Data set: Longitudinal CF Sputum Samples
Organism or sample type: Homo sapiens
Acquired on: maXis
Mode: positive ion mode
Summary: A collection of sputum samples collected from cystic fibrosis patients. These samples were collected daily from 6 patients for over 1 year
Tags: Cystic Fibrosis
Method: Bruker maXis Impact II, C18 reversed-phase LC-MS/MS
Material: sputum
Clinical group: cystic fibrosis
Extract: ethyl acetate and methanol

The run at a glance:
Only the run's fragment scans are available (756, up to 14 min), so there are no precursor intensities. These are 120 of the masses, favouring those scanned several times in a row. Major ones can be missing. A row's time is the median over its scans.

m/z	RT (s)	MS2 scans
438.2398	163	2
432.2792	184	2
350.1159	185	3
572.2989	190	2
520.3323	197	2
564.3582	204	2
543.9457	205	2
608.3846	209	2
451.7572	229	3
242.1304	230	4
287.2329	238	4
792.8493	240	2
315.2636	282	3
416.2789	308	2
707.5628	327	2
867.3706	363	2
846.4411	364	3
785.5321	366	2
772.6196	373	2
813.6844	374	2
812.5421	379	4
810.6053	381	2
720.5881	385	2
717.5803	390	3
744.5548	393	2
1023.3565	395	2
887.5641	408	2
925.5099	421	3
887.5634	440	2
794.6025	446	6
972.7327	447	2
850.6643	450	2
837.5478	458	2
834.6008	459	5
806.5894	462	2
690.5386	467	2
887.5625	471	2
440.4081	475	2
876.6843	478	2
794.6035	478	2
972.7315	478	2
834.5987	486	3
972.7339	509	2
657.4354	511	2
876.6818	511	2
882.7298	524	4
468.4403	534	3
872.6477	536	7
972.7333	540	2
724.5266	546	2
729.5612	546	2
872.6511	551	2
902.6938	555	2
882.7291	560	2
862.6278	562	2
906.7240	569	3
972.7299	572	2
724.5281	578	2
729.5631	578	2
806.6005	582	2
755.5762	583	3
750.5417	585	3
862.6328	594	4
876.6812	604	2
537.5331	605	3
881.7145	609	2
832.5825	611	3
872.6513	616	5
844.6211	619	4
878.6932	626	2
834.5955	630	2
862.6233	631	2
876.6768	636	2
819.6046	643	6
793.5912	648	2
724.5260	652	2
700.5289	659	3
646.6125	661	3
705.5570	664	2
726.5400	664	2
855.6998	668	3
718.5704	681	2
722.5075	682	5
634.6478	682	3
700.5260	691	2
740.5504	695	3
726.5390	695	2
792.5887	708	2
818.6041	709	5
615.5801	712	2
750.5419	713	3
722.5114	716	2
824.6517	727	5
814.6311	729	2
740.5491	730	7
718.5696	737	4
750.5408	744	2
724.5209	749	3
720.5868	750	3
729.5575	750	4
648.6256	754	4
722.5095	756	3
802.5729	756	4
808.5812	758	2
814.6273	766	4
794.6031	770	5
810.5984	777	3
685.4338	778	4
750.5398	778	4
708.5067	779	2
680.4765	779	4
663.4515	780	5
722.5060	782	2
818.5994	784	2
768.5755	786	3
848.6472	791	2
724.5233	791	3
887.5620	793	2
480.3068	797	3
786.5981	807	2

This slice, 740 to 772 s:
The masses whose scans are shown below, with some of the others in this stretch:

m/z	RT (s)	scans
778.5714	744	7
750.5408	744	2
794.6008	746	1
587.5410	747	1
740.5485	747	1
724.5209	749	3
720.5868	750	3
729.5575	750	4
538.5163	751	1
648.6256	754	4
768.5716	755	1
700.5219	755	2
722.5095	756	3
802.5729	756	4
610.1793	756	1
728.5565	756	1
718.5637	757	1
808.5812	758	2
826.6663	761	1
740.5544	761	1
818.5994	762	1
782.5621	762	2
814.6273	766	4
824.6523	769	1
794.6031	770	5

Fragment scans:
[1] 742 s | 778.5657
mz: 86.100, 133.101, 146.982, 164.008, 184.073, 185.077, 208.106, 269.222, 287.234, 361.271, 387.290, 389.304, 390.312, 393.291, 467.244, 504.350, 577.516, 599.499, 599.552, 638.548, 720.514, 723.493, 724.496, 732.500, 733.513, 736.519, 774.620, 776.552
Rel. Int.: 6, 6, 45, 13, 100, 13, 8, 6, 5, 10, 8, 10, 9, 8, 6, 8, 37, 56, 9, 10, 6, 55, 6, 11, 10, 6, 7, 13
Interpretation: Tentative composition C45H81NO7P+. A better scan would help confirm this. Confidence 0.74.
Assigned peaks: m/z 133.101 C10H13+ | m/z 287.234 C20H31O+ | m/z 361.271 C23H37O3+ | m/z 387.290 C25H39O3+ | m/z 389.304 C25H41O3+ | m/z 577.516 C37H69O4+ | m/z 733.513 C43H74O7P+ | m/z 736.519 C42H75NO7P+

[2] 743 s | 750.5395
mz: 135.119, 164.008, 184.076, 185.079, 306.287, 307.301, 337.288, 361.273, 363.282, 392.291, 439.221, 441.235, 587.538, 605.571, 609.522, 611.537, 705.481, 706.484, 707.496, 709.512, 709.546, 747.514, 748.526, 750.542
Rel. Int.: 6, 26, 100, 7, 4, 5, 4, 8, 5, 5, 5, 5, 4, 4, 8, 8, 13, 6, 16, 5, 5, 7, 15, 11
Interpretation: The ion is C43H77NO7P+. Confidence 0.91. Likely class: Glycerophospholipids. A better scan would help confirm this.
Assigned peaks: m/z 307.301 C21H39O+ | m/z 361.273 C23H37O3+ | m/z 439.221 C23H36O6P+ | m/z 441.235 C23H38O6P+ | m/z 587.538 C39H71O3+ | m/z 609.522 C41H69O3+ | m/z 611.537 C41H71O3+ | m/z 705.481 C41H70O7P+ | m/z 707.496 C41H72O7P+ | m/z 709.512 C41H74O7P+ | m/z 750.542 precursor

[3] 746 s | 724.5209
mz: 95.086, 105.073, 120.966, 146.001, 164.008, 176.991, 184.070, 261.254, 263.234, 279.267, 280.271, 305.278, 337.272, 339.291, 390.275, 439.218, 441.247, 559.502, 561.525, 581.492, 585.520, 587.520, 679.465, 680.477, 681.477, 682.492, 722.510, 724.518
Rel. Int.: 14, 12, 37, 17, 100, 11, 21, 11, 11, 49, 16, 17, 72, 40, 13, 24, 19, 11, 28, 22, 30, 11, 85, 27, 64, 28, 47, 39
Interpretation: Tentative composition C41H75NO7P+. A better scan would help confirm this. Confidence 0.82.
Assigned peaks: m/z 95.086 C7H11+ | m/z 263.234 C18H31O+ | m/z 279.267 C19H35O+ | m/z 337.272 C21H37O3+ | m/z 679.465 C39H68O7P+ | m/z 681.477 C39H70O7P+ | m/z 724.518 precursor

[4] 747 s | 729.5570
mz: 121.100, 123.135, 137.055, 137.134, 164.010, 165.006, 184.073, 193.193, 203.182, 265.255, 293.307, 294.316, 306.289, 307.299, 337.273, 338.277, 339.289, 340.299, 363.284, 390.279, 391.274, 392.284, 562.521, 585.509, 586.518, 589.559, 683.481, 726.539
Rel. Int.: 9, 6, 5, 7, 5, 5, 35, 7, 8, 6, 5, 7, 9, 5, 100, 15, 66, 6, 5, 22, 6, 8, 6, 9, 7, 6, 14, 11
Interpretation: Tentative composition C41H79NO7P+. The selected precursor is its M+1 isotope peak. Confidence 0.80.

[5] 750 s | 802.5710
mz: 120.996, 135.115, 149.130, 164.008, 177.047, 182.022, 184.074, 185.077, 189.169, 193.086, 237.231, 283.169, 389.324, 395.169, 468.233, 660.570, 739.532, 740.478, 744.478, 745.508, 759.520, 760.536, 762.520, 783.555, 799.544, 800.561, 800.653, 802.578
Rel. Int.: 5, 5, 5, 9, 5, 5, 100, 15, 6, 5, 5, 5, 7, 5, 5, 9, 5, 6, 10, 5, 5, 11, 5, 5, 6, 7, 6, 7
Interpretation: Tentative composition C47H81NO7P+. A better scan would help confirm this. Confidence 0.66.
Assigned peaks: m/z 135.115 C10H15+ | m/z 193.086 C11H13O3+ | m/z 283.169 C19H23O2+ | m/z 745.508 C44H74O7P+ | m/z 802.578 precursor

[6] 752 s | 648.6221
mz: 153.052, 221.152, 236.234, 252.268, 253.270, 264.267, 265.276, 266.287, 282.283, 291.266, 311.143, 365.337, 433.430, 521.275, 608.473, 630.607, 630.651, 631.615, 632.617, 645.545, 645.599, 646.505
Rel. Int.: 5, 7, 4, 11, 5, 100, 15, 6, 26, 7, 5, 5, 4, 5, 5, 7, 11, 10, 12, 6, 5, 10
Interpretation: Ion C42H82NO3+, likely [M+H]+ of C42H81NO3; structure open. Confidence 0.95.
Assigned peaks: m/z 221.152 C14H21O2+ | m/z 252.268 C17H34N+ | m/z 264.267 C18H34N+ | m/z 291.266 C20H35O+

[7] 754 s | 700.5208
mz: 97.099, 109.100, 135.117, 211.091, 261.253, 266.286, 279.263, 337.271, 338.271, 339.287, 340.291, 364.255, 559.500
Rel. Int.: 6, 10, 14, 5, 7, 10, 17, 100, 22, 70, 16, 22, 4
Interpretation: Ion C39H75NO7P+, likely [M+H]+ of C39H74NO7P; structure open. Confidence 0.94. Likely class: Glycerophospholipids.
Assigned peaks: m/z 109.100 C8H13+ | m/z 135.117 C10H15+ | m/z 266.286 C18H36N+ | m/z 337.271 C21H37O3+ | m/z 339.287 C21H39O3+

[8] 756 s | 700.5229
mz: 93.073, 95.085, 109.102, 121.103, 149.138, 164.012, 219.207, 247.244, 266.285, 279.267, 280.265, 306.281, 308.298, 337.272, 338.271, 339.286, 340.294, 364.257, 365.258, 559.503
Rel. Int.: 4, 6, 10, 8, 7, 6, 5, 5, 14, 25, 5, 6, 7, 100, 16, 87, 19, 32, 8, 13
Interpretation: Ion C39H75NO7P+, likely [M+H]+ of C39H74NO7P; structure open. Confidence 0.94.
Assigned peaks: m/z 95.085 C7H11+ | m/z 109.102 C8H13+ | m/z 247.244 C18H31+ | m/z 266.285 C18H36N+ | m/z 279.267 C19H35O+ | m/z 280.265 C18H34NO+ | m/z 306.281 C20H36NO+ | m/z 337.272 C21H37O3+ | m/z 339.286 C21H39O3+ | m/z 364.257 C18H39NO4P+ | m/z 559.503 C37H67O3+

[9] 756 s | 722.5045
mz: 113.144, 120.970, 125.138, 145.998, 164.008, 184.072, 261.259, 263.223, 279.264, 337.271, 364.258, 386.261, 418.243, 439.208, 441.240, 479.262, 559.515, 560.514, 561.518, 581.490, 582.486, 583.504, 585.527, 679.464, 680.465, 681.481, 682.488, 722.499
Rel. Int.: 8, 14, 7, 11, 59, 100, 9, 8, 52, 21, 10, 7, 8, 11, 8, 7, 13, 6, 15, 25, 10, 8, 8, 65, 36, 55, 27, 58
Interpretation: Appears at about the same time as scan 7, and together they fit one molecule, C39H74NO7P, as [M+H]+ there and [M+Na]+ here. Without that clue: Candidate ion formulas, none certain: C39H74NNaO7P+ 0.12.

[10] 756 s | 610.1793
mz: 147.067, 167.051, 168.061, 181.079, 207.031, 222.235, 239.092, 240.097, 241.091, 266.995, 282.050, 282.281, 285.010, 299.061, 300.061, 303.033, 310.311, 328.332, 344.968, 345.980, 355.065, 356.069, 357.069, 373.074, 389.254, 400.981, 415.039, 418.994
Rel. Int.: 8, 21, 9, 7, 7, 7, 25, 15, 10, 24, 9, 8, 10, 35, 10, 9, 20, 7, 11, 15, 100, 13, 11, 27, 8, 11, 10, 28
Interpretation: Likely siloxane background ion. A better scan would help confirm this. Confidence 0.93.

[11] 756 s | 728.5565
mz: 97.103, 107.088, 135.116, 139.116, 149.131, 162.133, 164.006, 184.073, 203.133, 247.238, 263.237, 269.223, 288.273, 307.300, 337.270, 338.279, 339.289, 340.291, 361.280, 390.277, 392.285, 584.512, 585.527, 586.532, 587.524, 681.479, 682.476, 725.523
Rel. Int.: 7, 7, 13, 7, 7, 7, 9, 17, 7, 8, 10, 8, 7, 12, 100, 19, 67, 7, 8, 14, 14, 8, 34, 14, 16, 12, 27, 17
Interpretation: The ion is C41H79NO7P+. Confidence 0.91. Likely class: Glycerophospholipids.
Assigned peaks: m/z 135.116 C10H15+ | m/z 149.131 C11H17+ | m/z 263.237 C18H31O+ | m/z 269.223 C20H29+ | m/z 307.300 C21H39O+ | m/z 337.270 C21H37O3+ | m/z 338.279 C17H41NO3P+ | m/z 339.289 C21H39O3+ | m/z 584.512 C35H71NO3P+ | m/z 585.527 C39H69O3+

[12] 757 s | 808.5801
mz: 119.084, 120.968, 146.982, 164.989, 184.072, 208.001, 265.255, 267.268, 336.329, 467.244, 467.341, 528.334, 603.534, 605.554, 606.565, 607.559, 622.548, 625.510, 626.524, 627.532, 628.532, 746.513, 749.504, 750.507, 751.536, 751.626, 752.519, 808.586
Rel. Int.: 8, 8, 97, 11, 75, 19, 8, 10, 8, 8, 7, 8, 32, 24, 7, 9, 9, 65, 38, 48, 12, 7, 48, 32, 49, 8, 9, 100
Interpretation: Probably PC 38:5, C46H82NO8P, as [M+H]+. Confidence 0.88.
Assigned peaks: m/z 119.084 C9H11+ | m/z 120.968 C2H2O4P+ | m/z 146.982 C4H4O4P+ | m/z 267.268 C18H35O+ | m/z 603.534 C39H71O4+ | m/z 605.554 C39H73O4+ | m/z 627.532 C41H71O4+ | m/z 746.513 C43H73NO7P+ | m/z 749.504 C43H74O8P+ | m/z 750.507 C42H73NO8P+ | m/z 752.519 C42H75NO8P+ | m/z 808.586 precursor

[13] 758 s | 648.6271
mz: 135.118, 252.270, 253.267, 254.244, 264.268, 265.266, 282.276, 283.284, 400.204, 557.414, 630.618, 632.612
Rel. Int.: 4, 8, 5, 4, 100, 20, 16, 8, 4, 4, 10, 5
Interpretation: Cer 18:1;O2/24:1, C42H81NO3, [M+H]+; ceramide by its class-specific fragments.
Assigned peaks: m/z 135.118 C10H15+ | m/z 252.270 C17H34N+ | m/z 264.268 C18H34N+ | m/z 630.618 C42H80NO2+

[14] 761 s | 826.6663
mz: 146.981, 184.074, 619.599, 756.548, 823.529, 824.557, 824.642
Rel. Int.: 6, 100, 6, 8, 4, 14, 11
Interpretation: Ion C48H93NO7P+, likely [M+H]+ of C48H92NO7P; structure open. Confidence 0.79.
Assigned peaks: m/z 619.599 C41H79O3+

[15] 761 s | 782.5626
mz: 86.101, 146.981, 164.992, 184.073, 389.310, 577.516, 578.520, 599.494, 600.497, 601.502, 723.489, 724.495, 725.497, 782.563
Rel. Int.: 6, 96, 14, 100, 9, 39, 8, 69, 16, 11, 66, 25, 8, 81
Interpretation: The ion is C42H82NNaO8P+. Confidence 0.97.
Assigned peaks: m/z 146.981 C2H5NaO4P+ | m/z 164.992 C2H7NaO5P+ | m/z 723.489 C39H73NaO8P+ | m/z 782.563 precursor

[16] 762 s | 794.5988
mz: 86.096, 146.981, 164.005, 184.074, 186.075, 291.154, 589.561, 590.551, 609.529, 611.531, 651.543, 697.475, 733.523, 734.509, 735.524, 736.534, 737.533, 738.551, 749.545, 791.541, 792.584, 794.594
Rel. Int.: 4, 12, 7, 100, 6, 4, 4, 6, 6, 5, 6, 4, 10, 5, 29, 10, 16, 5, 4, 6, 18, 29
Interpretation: Ion C46H85NO7P+, likely [M+H]+ of C46H84NO7P; structure open. A better scan would help confirm this. Confidence 0.76.
Assigned peaks: m/z 86.096 C5H12N+ | m/z 186.075 C8H12NO4+ | m/z 590.551 C38H72NO3+ | m/z 651.543 C40H76O4P+ | m/z 735.524 C43H76O7P+ | m/z 749.545 C44H78O7P+ | m/z 794.594 precursor

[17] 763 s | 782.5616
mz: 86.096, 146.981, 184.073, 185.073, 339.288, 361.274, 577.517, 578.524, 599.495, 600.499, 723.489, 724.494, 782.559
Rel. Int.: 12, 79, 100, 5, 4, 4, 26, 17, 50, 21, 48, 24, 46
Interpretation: Level 3: C42H82NO8P | [M+Na]+ | PC 34:1 or isomer.
Assigned peaks: m/z 86.096 C5H12N+ | m/z 146.981 C2H5NaO4P+ | m/z 782.559 precursor

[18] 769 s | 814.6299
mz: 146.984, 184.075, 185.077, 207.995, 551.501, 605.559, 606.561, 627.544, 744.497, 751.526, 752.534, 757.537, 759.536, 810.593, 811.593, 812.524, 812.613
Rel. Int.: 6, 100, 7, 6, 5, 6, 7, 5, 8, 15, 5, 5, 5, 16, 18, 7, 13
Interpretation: Ion C46H89NO8P+, likely [M+H]+ of C46H88NO8P; structure open. Confidence 0.97.
Assigned peaks: m/z 146.984 C4H4O4P+ | m/z 551.501 C35H67O4+ | m/z 606.561 C35H77NO4P+ | m/z 627.544 C38H76O4P+

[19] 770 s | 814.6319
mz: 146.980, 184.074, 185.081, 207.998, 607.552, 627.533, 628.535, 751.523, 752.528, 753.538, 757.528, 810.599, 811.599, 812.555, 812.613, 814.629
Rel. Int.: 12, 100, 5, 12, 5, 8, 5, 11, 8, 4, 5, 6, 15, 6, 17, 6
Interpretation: Ion C46H89NO8P+, likely [M+H]+ of C46H88NO8P; structure open. Confidence 0.94.
Assigned peaks: m/z 628.535 C37H75NO4P+ | m/z 814.629 precursor

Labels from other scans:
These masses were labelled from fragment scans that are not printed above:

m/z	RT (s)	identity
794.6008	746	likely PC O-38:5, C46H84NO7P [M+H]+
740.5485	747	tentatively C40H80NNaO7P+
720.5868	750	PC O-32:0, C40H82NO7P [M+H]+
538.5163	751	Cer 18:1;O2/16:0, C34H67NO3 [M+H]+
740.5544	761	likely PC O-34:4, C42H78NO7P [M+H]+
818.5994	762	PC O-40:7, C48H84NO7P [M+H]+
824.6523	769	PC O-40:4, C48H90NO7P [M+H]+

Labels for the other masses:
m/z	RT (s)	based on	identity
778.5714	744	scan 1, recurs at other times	tentatively C45H81NO7P+ (perhaps background, or a peak's tail)
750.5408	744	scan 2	probably C43H77NO7P+
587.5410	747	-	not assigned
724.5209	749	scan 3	tentatively C41H75NO7P+
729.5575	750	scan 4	perhaps an isotope peak of C41H79NO7P+
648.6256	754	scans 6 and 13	Cer 18:1;O2/24:1, C42H81NO3 [M+H]+
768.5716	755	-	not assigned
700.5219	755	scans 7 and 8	probably C39H74NO7P [M+H]+
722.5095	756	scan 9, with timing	probably [M+Na]+ of the molecule that gives 700.5219 (C39H74NO7P)
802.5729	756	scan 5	tentatively C47H81NO7P+
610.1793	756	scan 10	probably a siloxane background ion
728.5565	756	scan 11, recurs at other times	C41H79NO7P+ (perhaps background, or a peak's tail)
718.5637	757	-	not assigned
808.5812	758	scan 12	likely PC 38:5, C46H82NO8P [M+H]+
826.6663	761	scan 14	probably C48H92NO7P [M+H]+
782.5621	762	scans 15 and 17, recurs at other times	tentatively PC 34:1 or an isomer, C42H82NO8P [M+Na]+ (perhaps background, or a peak's tail)
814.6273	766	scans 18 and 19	probably C46H88NO8P [M+H]+
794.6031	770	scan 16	probably C46H84NO7P [M+H]+

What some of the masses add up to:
- At 755 s, 2 masses probably come from one molecule, C39H74NO7P: 700.5219 [M+H]+ and 722.5095 [M+Na]+.